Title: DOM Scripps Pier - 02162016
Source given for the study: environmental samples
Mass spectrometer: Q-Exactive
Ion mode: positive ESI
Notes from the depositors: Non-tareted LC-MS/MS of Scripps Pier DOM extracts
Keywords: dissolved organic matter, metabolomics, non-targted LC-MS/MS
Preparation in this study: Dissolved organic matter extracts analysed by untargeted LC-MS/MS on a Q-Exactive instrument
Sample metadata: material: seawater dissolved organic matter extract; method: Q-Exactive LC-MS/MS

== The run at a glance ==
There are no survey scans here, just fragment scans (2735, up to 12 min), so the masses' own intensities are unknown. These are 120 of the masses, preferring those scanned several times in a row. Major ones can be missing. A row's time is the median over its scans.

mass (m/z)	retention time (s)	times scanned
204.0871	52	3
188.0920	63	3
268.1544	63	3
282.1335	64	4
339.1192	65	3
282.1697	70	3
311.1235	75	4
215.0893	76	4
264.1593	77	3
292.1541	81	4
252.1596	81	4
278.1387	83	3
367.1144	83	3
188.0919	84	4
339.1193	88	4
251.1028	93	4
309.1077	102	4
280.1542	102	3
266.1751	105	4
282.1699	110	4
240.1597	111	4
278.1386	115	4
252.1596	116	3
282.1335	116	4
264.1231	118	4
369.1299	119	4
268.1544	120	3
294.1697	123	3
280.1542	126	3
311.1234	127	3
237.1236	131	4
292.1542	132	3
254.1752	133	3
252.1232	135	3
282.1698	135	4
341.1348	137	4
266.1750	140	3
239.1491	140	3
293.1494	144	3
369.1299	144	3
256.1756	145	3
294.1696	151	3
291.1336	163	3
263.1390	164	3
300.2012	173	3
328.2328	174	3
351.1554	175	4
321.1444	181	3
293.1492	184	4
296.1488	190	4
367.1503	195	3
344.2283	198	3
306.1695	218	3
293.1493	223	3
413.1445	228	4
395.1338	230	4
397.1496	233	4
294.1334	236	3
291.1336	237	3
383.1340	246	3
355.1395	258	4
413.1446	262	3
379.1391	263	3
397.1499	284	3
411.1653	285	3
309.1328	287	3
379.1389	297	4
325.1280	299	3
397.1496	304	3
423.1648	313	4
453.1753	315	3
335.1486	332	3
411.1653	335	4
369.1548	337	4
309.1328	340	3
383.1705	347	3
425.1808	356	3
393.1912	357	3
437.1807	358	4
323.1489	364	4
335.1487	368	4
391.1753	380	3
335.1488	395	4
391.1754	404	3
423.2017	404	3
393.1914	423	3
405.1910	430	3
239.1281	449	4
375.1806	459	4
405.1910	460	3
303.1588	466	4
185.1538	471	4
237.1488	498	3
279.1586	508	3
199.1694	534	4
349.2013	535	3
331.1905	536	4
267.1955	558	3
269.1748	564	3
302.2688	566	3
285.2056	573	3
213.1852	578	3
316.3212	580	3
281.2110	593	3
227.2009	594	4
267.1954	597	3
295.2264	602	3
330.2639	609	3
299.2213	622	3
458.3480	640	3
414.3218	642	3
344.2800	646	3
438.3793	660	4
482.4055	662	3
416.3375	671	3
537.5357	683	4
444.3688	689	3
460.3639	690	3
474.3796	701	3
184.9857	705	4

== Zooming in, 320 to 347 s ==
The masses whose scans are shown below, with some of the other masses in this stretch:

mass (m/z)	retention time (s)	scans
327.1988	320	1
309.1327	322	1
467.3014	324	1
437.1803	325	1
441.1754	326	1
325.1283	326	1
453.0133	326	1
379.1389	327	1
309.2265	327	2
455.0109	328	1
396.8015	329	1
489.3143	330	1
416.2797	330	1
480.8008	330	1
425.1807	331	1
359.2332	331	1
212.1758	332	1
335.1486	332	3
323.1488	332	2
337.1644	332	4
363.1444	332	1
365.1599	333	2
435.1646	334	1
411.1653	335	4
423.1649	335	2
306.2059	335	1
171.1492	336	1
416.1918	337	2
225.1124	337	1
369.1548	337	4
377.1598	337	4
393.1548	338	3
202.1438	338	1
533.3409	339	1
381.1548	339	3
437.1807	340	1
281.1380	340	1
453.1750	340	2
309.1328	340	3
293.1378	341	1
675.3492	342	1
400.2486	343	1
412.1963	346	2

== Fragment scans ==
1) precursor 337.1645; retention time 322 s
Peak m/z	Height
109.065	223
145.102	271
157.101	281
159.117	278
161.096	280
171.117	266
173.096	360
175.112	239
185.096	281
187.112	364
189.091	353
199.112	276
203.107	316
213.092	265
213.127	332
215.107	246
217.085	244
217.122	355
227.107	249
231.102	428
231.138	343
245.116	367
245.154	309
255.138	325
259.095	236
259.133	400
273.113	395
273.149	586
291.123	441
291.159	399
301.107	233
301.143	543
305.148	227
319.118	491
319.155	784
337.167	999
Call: Ion C18H25O6+, likely [M+H]+ of C18H24O6; structure open. (p = 0.93).
Annotated peaks:
- 337.167 = C18H25O6+ precursor
- 319.155 = C18H23O5+
- 301.143 = C18H21O4+
- 291.159 = C17H23O4+
- 291.123 = C16H19O5+
- 273.149 = C17H21O3+
- 273.113 = C16H17O4+
- 259.133 = C16H19O3+
- 255.138 = C17H19O2+
- 245.154 = C16H21O2+
- 231.138 = C15H19O2+
- 231.102 = C14H15O3+
- 227.107 = C15H15O2+
- 217.122 = C14H17O2+
- 217.085 = C13H13O3+
- 215.107 = C14H15O2+
- 213.127 = C15H17O+
- 203.107 = C13H15O2+
- 199.112 = C14H15O+
- 189.091 = C12H13O2+
- 187.112 = C13H15O+
- 185.096 = C13H13O+
- 175.112 = C12H15O+
- 173.096 = C12H13O+
- 171.117 = C13H15+
- 161.096 = C11H13O+
- 159.117 = C12H15+
- 157.101 = C12H13+
- 145.102 = C11H13+
- 109.065 = C7H9O+

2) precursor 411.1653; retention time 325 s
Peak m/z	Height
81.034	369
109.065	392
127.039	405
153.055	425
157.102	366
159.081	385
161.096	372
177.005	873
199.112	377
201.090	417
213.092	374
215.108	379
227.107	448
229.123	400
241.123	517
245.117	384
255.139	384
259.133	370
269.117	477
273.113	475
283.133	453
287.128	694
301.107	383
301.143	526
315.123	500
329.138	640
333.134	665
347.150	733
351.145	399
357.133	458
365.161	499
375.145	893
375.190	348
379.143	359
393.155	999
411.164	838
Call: Ion C20H27O9+, likely [M+H]+ of C20H26O9; structure open. (p = 0.94).
Annotated peaks:
- 411.164 = C20H27O9+ precursor
- 393.155 = C20H25O8+
- 375.145 = C20H23O7+
- 365.161 = C19H25O7+
- 357.133 = C20H21O6+
- 351.145 = C18H23O7+
- 347.150 = C19H23O6+
- 333.134 = C18H21O6+
- 329.138 = C19H21O5+
- 315.123 = C18H19O5+
- 301.143 = C18H21O4+
- 301.107 = C17H17O5+
- 287.128 = C17H19O4+
- 283.133 = C18H19O3+
- 273.113 = C16H17O4+
- 269.117 = C17H17O3+
- 259.133 = C16H19O3+
- 255.139 = C17H19O2+
- 245.117 = C15H17O3+
- 241.123 = C16H17O2+
- 229.123 = C15H17O2+
- 227.107 = C15H15O2+
- 215.108 = C14H15O2+
- 213.092 = C14H13O2+
- 201.090 = C13H13O2+
- 199.112 = C14H15O+
- 161.096 = C11H13O+
- 159.081 = C11H11O+
- 157.102 = C12H13+
- 153.055 = C8H9O3+
- 127.039 = C6H7O3+
- 109.065 = C7H9O+
- 81.034 = C5H5O+

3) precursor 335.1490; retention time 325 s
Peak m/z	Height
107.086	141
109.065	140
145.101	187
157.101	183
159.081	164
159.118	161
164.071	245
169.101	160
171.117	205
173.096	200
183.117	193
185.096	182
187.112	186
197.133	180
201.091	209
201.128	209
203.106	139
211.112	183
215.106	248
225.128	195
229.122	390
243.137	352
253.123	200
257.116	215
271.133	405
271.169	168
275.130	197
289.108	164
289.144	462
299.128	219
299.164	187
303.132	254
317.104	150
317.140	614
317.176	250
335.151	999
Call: Ion formula C18H23O6+; adduct and structure open. (p = 1.00).
Annotated peaks:
- 335.151 = C18H23O6+ precursor
- 317.140 = C18H21O5+
- 299.128 = C18H19O4+
- 289.144 = C17H21O4+
- 289.108 = C16H17O5+
- 271.133 = C17H19O3+
- 253.123 = C17H17O2+
- 243.137 = C16H19O2+
- 229.122 = C15H17O2+
- 225.128 = C16H17O+
- 215.106 = C14H15O2+
- 211.112 = C15H15O+
- 203.106 = C13H15O2+
- 201.128 = C14H17O+
- 201.091 = C13H13O2+
- 197.133 = C15H17+
- 187.112 = C13H15O+
- 185.096 = C13H13O+
- 183.117 = C14H15+
- 173.096 = C12H13O+
- 171.117 = C13H15+
- 169.101 = C13H13+
- 159.118 = C12H15+
- 159.081 = C11H11O+
- 157.101 = C12H13+
- 145.101 = C11H13+
- 109.065 = C7H9O+
- 107.086 = C8H11+

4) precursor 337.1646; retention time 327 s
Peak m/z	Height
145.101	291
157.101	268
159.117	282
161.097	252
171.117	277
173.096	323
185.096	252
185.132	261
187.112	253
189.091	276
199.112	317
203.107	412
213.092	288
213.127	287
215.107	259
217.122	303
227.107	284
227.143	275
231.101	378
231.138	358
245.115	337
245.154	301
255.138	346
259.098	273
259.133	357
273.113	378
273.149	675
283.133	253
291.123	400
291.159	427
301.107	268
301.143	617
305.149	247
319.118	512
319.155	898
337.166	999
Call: Ion C18H25O6+, likely [M+H]+ of C18H24O6; structure open. (p = 0.94).
Annotated peaks:
- 337.166 = C18H25O6+ precursor
- 319.155 = C18H23O5+
- 301.143 = C18H21O4+
- 291.159 = C17H23O4+
- 291.123 = C16H19O5+
- 283.133 = C18H19O3+
- 273.149 = C17H21O3+
- 273.113 = C16H17O4+
- 259.133 = C16H19O3+
- 259.098 = C15H15O4+
- 255.138 = C17H19O2+
- 245.154 = C16H21O2+
- 231.138 = C15H19O2+
- 231.101 = C14H15O3+
- 227.143 = C16H19O+
- 227.107 = C15H15O2+
- 217.122 = C14H17O2+
- 215.107 = C14H15O2+
- 213.127 = C15H17O+
- 203.107 = C13H15O2+
- 199.112 = C14H15O+
- 189.091 = C12H13O2+
- 187.112 = C13H15O+
- 185.132 = C14H17+
- 185.096 = C13H13O+
- 173.096 = C12H13O+
- 171.117 = C13H15+
- 161.097 = C11H13O+
- 159.117 = C12H15+
- 157.101 = C12H13+
- 145.101 = C11H13+

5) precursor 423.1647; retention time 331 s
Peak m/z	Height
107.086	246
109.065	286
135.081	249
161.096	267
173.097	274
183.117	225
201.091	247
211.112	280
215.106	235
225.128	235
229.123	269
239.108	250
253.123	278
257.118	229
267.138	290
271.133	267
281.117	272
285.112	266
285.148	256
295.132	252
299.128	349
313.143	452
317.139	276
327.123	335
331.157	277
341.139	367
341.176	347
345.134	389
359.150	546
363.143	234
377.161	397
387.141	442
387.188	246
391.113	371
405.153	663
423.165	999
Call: Ion C21H27O9+, likely [M+H]+ of C21H26O9; structure open. (p = 0.92). Likely class: Prenol lipids.
Annotated peaks:
- 423.165 = C21H27O9+ precursor
- 377.161 = C20H25O7+
- 359.150 = C20H23O6+
- 345.134 = C19H21O6+
- 341.139 = C20H21O5+
- 327.123 = C19H19O5+
- 317.139 = C18H21O5+
- 313.143 = C19H21O4+
- 299.128 = C18H19O4+
- 285.148 = C18H21O3+
- 285.112 = C17H17O4+
- 281.117 = C18H17O3+
- 271.133 = C17H19O3+
- 267.138 = C18H19O2+
- 257.118 = C16H17O3+
- 253.123 = C17H17O2+
- 239.108 = C16H15O2+
- 229.123 = C15H17O2+
- 225.128 = C16H17O+
- 215.106 = C14H15O2+
- 211.112 = C15H15O+
- 201.091 = C13H13O2+
- 183.117 = C14H15+
- 173.097 = C12H13O+
- 161.096 = C11H13O+
- 135.081 = C9H11O+
- 109.065 = C7H9O+
- 107.086 = C8H11+

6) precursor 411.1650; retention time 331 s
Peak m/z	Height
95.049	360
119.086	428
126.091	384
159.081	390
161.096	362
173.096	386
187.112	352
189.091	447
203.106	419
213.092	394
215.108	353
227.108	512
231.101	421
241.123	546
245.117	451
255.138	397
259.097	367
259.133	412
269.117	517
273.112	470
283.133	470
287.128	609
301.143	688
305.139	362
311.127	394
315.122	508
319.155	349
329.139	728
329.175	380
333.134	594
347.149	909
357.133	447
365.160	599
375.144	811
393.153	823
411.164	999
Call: Tentatively Bruceine D, CC1=CC(=O)C(O)C2(C)C1CC1OC(=O)C(O)C3(O)C4(C)OCC13C2C(O)C4O or a related isomer (C20H26O9, [M+H]+). (p = 0.69).
Annotated peaks:
- 411.164 = C20H27O9+ precursor
- 375.144 = C20H23O7+
- 365.160 = C19H25O7+
- 357.133 = C20H21O6+
- 347.149 = C19H23O6+
- 333.134 = C18H21O6+
- 329.139 = C19H21O5+
- 319.155 = C18H23O5+
- 315.122 = C18H19O5+
- 311.127 = C19H19O4+
- 305.139 = C17H21O5+
- 301.143 = C18H21O4+
- 287.128 = C17H19O4+
- 283.133 = C18H19O3+
- 273.112 = C16H17O4+
- 269.117 = C17H17O3+
- 259.133 = C16H19O3+
- 259.097 = C15H15O4+
- 255.138 = C17H19O2+
- 245.117 = C15H17O3+
- 241.123 = C16H17O2+
- 231.101 = C14H15O3+
- 227.108 = C15H15O2+
- 215.108 = C14H15O2+
- 213.092 = C14H13O2+
- 203.106 = C13H15O2+
- 189.091 = C12H13O2+
- 187.112 = C13H15O+
- 173.096 = C12H13O+
- 161.096 = C11H13O+
- 159.081 = C11H11O+
- 119.086 = C9H11+
- 95.049 = C6H7O+

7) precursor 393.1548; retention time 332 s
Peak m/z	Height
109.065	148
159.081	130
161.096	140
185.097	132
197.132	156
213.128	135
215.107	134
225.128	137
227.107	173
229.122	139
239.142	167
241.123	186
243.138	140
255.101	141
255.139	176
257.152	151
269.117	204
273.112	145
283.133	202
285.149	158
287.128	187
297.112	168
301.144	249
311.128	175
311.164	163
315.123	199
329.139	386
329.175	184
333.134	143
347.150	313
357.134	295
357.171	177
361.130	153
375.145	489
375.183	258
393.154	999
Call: Ion formula C20H25O8+; adduct and structure open. (p = 1.00).
Annotated peaks:
- 393.154 = C20H25O8+ precursor
- 375.145 = C20H23O7+
- 361.130 = C19H21O7+
- 357.134 = C20H21O6+
- 347.150 = C19H23O6+
- 333.134 = C18H21O6+
- 329.139 = C19H21O5+
- 315.123 = C18H19O5+
- 311.128 = C19H19O4+
- 301.144 = C18H21O4+
- 297.112 = C18H17O4+
- 287.128 = C17H19O4+
- 285.149 = C18H21O3+
- 283.133 = C18H19O3+
- 273.112 = C16H17O4+
- 269.117 = C17H17O3+
- 255.139 = C17H19O2+
- 243.138 = C16H19O2+
- 241.123 = C16H17O2+
- 229.122 = C15H17O2+
- 227.107 = C15H15O2+
- 225.128 = C16H17O+
- 215.107 = C14H15O2+
- 213.128 = C15H17O+
- 197.132 = C15H17+
- 185.097 = C13H13O+
- 161.096 = C11H13O+
- 159.081 = C11H11O+
- 109.065 = C7H9O+

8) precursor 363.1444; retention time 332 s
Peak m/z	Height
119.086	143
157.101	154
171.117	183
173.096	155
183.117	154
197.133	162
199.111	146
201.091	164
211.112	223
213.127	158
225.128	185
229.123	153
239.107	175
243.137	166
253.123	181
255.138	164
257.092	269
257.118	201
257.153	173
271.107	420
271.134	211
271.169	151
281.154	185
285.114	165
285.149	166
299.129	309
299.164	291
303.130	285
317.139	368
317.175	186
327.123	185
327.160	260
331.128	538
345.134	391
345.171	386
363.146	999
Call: Ion C19H23O7+, likely [M+H]+ of C19H22O7; structure open. (p = 0.86).
Annotated peaks:
- 363.146 = C19H23O7+ precursor
- 345.134 = C19H21O6+
- 327.123 = C19H19O5+
- 317.139 = C18H21O5+
- 299.129 = C18H19O4+
- 285.149 = C18H21O3+
- 285.114 = C17H17O4+
- 271.134 = C17H19O3+
- 257.118 = C16H17O3+
- 255.138 = C17H19O2+
- 253.123 = C17H17O2+
- 243.137 = C16H19O2+
- 239.107 = C16H15O2+
- 229.123 = C15H17O2+
- 225.128 = C16H17O+
- 213.127 = C15H17O+
- 211.112 = C15H15O+
- 201.091 = C13H13O2+
- 199.111 = C14H15O+
- 197.133 = C15H17+
- 183.117 = C14H15+
- 173.096 = C12H13O+
- 171.117 = C13H15+
- 157.101 = C12H13+
- 119.086 = C9H11+

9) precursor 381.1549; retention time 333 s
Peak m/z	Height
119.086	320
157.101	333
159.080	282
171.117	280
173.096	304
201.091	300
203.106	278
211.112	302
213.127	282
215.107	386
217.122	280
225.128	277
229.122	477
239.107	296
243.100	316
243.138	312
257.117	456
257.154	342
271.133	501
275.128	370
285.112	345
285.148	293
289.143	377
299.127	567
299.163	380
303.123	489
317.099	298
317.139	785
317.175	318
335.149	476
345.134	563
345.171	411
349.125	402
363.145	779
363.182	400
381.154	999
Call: Ion formula C19H25O8+; adduct and structure open. (p = 1.00).
Annotated peaks:
- 381.154 = C19H25O8+ precursor
- 363.145 = C19H23O7+
- 345.134 = C19H21O6+
- 335.149 = C18H23O6+
- 317.139 = C18H21O5+
- 303.123 = C17H19O5+
- 299.127 = C18H19O4+
- 289.143 = C17H21O4+
- 285.148 = C18H21O3+
- 285.112 = C17H17O4+
- 275.128 = C16H19O4+
- 271.133 = C17H19O3+
- 257.154 = C17H21O2+
- 257.117 = C16H17O3+
- 243.138 = C16H19O2+
- 239.107 = C16H15O2+
- 229.122 = C15H17O2+
- 225.128 = C16H17O+
- 217.122 = C14H17O2+
- 215.107 = C14H15O2+
- 213.127 = C15H17O+
- 211.112 = C15H15O+
- 203.106 = C13H15O2+
- 201.091 = C13H13O2+
- 173.096 = C12H13O+
- 171.117 = C13H15+
- 159.080 = C11H11O+
- 157.101 = C12H13+
- 119.086 = C9H11+

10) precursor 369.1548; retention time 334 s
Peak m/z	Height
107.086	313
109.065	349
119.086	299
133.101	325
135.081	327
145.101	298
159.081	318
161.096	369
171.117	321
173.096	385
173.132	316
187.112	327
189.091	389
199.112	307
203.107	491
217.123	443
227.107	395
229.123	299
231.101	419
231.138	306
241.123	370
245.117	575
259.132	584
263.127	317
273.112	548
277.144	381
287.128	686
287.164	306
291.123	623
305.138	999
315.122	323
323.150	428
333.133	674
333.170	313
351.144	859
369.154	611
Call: Ion C18H25O8+, likely [M+H]+ of C18H24O8; structure open. (p = 0.96).
Annotated peaks:
- 369.154 = C18H25O8+ precursor
- 351.144 = C18H23O7+
- 333.133 = C18H21O6+
- 323.150 = C17H23O6+
- 315.122 = C18H19O5+
- 305.138 = C17H21O5+
- 291.123 = C16H19O5+
- 287.128 = C17H19O4+
- 277.144 = C16H21O4+
- 273.112 = C16H17O4+
- 259.132 = C16H19O3+
- 245.117 = C15H17O3+
- 241.123 = C16H17O2+
- 231.138 = C15H19O2+
- 231.101 = C14H15O3+
- 229.123 = C15H17O2+
- 227.107 = C15H15O2+
- 217.123 = C14H17O2+
- 203.107 = C13H15O2+
- 199.112 = C14H15O+
- 189.091 = C12H13O2+
- 187.112 = C13H15O+
- 173.132 = C13H17+
- 173.096 = C12H13O+
- 171.117 = C13H15+
- 161.096 = C11H13O+
- 159.081 = C11H11O+
- 145.101 = C11H13+
- 135.081 = C9H11O+
- 133.101 = C10H13+
- 119.086 = C9H11+
- 109.065 = C7H9O+
- 107.086 = C8H11+

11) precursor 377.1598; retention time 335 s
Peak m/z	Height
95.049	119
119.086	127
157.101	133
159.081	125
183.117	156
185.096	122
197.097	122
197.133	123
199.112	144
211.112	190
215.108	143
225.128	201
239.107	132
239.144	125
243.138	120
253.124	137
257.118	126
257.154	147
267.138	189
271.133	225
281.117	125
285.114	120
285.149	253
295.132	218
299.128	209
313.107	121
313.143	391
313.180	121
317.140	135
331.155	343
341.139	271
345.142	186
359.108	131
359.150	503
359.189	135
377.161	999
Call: Ion formula C20H25O7+; adduct and structure open. (p = 1.00).
Annotated peaks:
- 377.161 = C20H25O7+ precursor
- 359.150 = C20H23O6+
- 341.139 = C20H21O5+
- 331.155 = C19H23O5+
- 317.140 = C18H21O5+
- 313.143 = C19H21O4+
- 313.107 = C18H17O5+
- 299.128 = C18H19O4+
- 295.132 = C19H19O3+
- 285.149 = C18H21O3+
- 285.114 = C17H17O4+
- 281.117 = C18H17O3+
- 271.133 = C17H19O3+
- 267.138 = C18H19O2+
- 257.154 = C17H21O2+
- 257.118 = C16H17O3+
- 243.138 = C16H19O2+
- 239.144 = C17H19O+
- 239.107 = C16H15O2+
- 225.128 = C16H17O+
- 215.108 = C14H15O2+
- 211.112 = C15H15O+
- 199.112 = C14H15O+
- 197.133 = C15H17+
- 197.097 = C14H13O+
- 185.096 = C13H13O+
- 183.117 = C14H15+
- 159.081 = C11H11O+
- 157.101 = C12H13+
- 119.086 = C9H11+
- 95.049 = C6H7O+

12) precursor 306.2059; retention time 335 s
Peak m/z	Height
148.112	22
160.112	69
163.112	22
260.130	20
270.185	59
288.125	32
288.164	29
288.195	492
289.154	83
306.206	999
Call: Ion C18H28NO3+, likely [M+H]+ of C18H27NO3; structure open. (p = 0.77).
Annotated peaks:
- 306.206 = C18H28NO3+ precursor
- 288.195 = C18H26NO2+
- 270.185 = C18H24NO+
- 163.112 = C11H15O+
- 160.112 = C11H14N+
- 148.112 = C10H14N+

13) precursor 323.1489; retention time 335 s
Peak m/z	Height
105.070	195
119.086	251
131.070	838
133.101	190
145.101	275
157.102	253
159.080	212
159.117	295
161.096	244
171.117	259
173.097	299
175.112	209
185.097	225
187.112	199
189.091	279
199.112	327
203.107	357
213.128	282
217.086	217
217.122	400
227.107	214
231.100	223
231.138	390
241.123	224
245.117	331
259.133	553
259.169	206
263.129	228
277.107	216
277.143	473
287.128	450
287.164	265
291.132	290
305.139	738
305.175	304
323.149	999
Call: Ion formula C17H23O6+; adduct and structure open. (p = 1.00).
Annotated peaks:
- 323.149 = C17H23O6+ precursor
- 305.139 = C17H21O5+
- 287.128 = C17H19O4+
- 277.143 = C16H21O4+
- 277.107 = C15H17O5+
- 263.129 = C15H19O4+
- 259.133 = C16H19O3+
- 245.117 = C15H17O3+
- 241.123 = C16H17O2+
- 231.138 = C15H19O2+
- 227.107 = C15H15O2+
- 217.122 = C14H17O2+
- 217.086 = C13H13O3+
- 213.128 = C15H17O+
- 203.107 = C13H15O2+
- 199.112 = C14H15O+
- 189.091 = C12H13O2+
- 187.112 = C13H15O+
- 185.097 = C13H13O+
- 175.112 = C12H15O+
- 173.097 = C12H13O+
- 171.117 = C13H15+
- 161.096 = C11H13O+
- 159.117 = C12H15+
- 159.080 = C11H11O+
- 157.102 = C12H13+
- 145.101 = C11H13+
- 133.101 = C10H13+
- 131.070 = C6H11O3+
- 119.086 = C9H11+
- 105.070 = C8H9+

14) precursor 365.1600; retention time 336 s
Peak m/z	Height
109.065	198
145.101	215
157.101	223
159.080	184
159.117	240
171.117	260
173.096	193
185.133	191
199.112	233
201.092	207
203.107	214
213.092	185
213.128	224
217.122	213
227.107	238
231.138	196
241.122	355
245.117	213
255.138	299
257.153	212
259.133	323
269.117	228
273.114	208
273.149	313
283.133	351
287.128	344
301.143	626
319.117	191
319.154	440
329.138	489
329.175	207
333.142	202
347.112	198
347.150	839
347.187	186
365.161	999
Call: Ion formula C19H25O7+; adduct and structure open. (p = 1.00).
Annotated peaks:
- 365.161 = C19H25O7+ precursor
- 347.150 = C19H23O6+
- 329.138 = C19H21O5+
- 319.154 = C18H23O5+
- 319.117 = C17H19O6+
- 301.143 = C18H21O4+
- 287.128 = C17H19O4+
- 283.133 = C18H19O3+
- 273.149 = C17H21O3+
- 273.114 = C16H17O4+
- 269.117 = C17H17O3+
- 259.133 = C16H19O3+
- 257.153 = C17H21O2+
- 255.138 = C17H19O2+
- 245.117 = C15H17O3+
- 241.122 = C16H17O2+
- 231.138 = C15H19O2+
- 227.107 = C15H15O2+
- 217.122 = C14H17O2+
- 213.128 = C15H17O+
- 213.092 = C14H13O2+
- 203.107 = C13H15O2+
- 201.092 = C13H13O2+
- 199.112 = C14H15O+
- 185.133 = C14H17+
- 173.096 = C12H13O+
- 171.117 = C13H15+
- 159.117 = C12H15+
- 159.080 = C11H11O+
- 157.101 = C12H13+
- 145.101 = C11H13+
- 109.065 = C7H9O+

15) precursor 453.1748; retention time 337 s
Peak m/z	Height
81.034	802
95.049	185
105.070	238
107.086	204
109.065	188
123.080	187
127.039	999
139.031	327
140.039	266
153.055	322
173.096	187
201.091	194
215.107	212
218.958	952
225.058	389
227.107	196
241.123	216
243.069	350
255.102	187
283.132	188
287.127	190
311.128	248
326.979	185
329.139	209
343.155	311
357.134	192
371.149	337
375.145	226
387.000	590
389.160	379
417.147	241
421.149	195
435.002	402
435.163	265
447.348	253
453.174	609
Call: Best ion formula, uncertain: C22H29O10+. A better scan would help confirm this. (p = 0.83).
Annotated peaks:
- 453.174 = C22H29O10+ precursor
- 421.149 = C21H25O9+
- 389.160 = C21H25O7+
- 375.145 = C20H23O7+
- 371.149 = C21H23O6+
- 357.134 = C20H21O6+
- 343.155 = C20H23O5+
- 329.139 = C19H21O5+
- 311.128 = C19H19O4+
- 287.127 = C17H19O4+
- 283.132 = C18H19O3+
- 255.102 = C16H15O3+
- 241.123 = C16H17O2+
- 227.107 = C15H15O2+
- 215.107 = C14H15O2+
- 201.091 = C13H13O2+
- 173.096 = C12H13O+
- 153.055 = C8H9O3+
- 127.039 = C6H7O3+
- 123.080 = C8H11O+
- 109.065 = C7H9O+
- 107.086 = C8H11+
- 105.070 = C8H9+
- 95.049 = C6H7O+
- 81.034 = C5H5O+

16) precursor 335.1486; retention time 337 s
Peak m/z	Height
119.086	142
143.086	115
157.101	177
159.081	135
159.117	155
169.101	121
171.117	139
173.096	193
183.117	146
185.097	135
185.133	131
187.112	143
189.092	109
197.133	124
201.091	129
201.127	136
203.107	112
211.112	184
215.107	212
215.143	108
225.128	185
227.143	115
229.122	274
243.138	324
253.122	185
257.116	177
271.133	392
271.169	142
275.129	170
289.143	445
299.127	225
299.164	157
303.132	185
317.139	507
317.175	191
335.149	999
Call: Ion formula C18H23O6+; adduct and structure open. (p = 1.00).
Annotated peaks:
- 335.149 = C18H23O6+ precursor
- 317.139 = C18H21O5+
- 299.127 = C18H19O4+
- 289.143 = C17H21O4+
- 275.129 = C16H19O4+
- 271.133 = C17H19O3+
- 253.122 = C17H17O2+
- 243.138 = C16H19O2+
- 229.122 = C15H17O2+
- 227.143 = C16H19O+
- 225.128 = C16H17O+
- 215.143 = C15H19O+
- 215.107 = C14H15O2+
- 211.112 = C15H15O+
- 203.107 = C13H15O2+
- 201.127 = C14H17O+
- 201.091 = C13H13O2+
- 197.133 = C15H17+
- 189.092 = C12H13O2+
- 187.112 = C13H15O+
- 185.133 = C14H17+
- 185.097 = C13H13O+
- 183.117 = C14H15+
- 173.096 = C12H13O+
- 171.117 = C13H15+
- 169.101 = C13H13+
- 159.117 = C12H15+
- 159.081 = C11H11O+
- 157.101 = C12H13+
- 143.086 = C11H11+
- 119.086 = C9H11+

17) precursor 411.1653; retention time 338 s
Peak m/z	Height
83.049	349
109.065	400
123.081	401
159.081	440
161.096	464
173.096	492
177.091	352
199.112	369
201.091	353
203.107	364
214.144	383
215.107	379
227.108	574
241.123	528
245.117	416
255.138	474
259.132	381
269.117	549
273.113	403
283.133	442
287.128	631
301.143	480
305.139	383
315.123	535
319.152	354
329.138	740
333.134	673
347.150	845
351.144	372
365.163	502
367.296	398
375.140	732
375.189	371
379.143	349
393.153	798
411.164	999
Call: Ion C20H27O9+, likely [M+H]+ of C20H26O9; structure open. (p = 0.94).
Annotated peaks:
- 411.164 = C20H27O9+ precursor
- 393.153 = C20H25O8+
- 351.144 = C18H23O7+
- 347.150 = C19H23O6+
- 333.134 = C18H21O6+
- 329.138 = C19H21O5+
- 315.123 = C18H19O5+
- 305.139 = C17H21O5+
- 301.143 = C18H21O4+
- 287.128 = C17H19O4+
- 283.133 = C18H19O3+
- 273.113 = C16H17O4+
- 269.117 = C17H17O3+
- 255.138 = C17H19O2+
- 245.117 = C15H17O3+
- 241.123 = C16H17O2+
- 227.108 = C15H15O2+
- 215.107 = C14H15O2+
- 203.107 = C13H15O2+
- 201.091 = C13H13O2+
- 199.112 = C14H15O+
- 177.091 = C11H13O2+
- 173.096 = C12H13O+
- 161.096 = C11H13O+
- 159.081 = C11H11O+
- 123.081 = C8H11O+
- 109.065 = C7H9O+
- 83.049 = C5H7O+

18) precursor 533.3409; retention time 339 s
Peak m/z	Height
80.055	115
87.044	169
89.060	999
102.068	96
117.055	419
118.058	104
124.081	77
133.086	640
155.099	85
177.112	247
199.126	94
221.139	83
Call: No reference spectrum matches. Formula: undetermined. Low-mass fragments fit 133.086 C6H13O3+, 117.055 C5H9O3+, 89.060 C4H9O2+, 87.044 C4H7O2+. Commonly read as 133.086 (polyethylene glycol unit), 89.060 (polyethylene glycol unit), though other structures fit.

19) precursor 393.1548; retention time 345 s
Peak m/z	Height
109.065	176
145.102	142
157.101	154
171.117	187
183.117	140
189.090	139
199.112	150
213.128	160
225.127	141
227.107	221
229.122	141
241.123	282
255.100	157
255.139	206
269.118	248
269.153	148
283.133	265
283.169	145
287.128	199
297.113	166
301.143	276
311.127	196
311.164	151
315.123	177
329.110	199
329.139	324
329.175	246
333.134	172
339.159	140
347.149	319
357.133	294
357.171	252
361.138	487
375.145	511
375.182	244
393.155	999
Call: Ion C20H25O8+, likely [M+H]+ of C20H24O8; structure open. (p = 0.85).
Annotated peaks:
- 393.155 = C20H25O8+ precursor
- 375.145 = C20H23O7+
- 357.133 = C20H21O6+
- 347.149 = C19H23O6+
- 333.134 = C18H21O6+
- 329.139 = C19H21O5+
- 315.123 = C18H19O5+
- 311.127 = C19H19O4+
- 301.143 = C18H21O4+
- 297.113 = C18H17O4+
- 287.128 = C17H19O4+
- 283.133 = C18H19O3+
- 269.153 = C18H21O2+
- 269.118 = C17H17O3+
- 255.139 = C17H19O2+
- 241.123 = C16H17O2+
- 229.122 = C15H17O2+
- 227.107 = C15H15O2+
- 225.127 = C16H17O+
- 213.128 = C15H17O+
- 199.112 = C14H15O+
- 189.090 = C12H13O2+
- 183.117 = C14H15+
- 171.117 = C13H15+
- 157.101 = C12H13+
- 145.102 = C11H13+
- 109.065 = C7H9O+

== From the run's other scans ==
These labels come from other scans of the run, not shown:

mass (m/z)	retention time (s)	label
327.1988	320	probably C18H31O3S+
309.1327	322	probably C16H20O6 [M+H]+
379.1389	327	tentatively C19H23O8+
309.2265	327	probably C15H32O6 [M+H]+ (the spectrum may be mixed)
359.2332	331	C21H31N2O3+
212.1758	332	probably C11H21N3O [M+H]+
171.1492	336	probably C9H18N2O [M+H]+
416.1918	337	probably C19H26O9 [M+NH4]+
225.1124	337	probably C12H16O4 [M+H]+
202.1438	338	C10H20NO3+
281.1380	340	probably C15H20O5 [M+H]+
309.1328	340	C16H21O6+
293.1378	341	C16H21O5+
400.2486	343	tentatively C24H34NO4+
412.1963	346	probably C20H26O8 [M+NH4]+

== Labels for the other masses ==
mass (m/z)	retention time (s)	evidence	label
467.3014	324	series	likely a PEG-type polymer or detergent, one of a series 44.026 Da apart in neutral mass
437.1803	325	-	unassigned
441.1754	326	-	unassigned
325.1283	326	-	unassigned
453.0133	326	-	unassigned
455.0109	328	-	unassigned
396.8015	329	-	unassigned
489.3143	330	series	likely a PEG-type polymer or detergent, one of a series 44.026 Da apart in neutral mass
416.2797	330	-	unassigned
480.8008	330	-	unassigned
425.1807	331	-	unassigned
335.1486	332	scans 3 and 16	C18H23O6+
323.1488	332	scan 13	C17H23O6+
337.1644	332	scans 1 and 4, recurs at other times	probably C18H24O6 [M+H]+ (perhaps background, or a peak's tail)
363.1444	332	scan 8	probably C19H22O7 [M+H]+
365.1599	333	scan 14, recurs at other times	C19H25O7+ (perhaps background, or a peak's tail)
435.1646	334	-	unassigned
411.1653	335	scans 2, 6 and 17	tentatively Bruceine D or an isomer, C20H26O9 [M+H]+
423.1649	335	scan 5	probably C21H26O9 [M+H]+
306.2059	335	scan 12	probably C18H27NO3 [M+H]+
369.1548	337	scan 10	probably C18H24O8 [M+H]+
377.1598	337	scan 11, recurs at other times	C20H25O7+ (perhaps background, or a peak's tail)
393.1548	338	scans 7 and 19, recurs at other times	probably C20H24O8 [M+H]+ (perhaps background, or a peak's tail)
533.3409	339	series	likely a PEG-type polymer or detergent, one of a series 44.026 Da apart in neutral mass
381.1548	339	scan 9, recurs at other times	C19H25O8+ (perhaps background, or a peak's tail)
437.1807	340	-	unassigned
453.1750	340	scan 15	tentatively C22H29O10+
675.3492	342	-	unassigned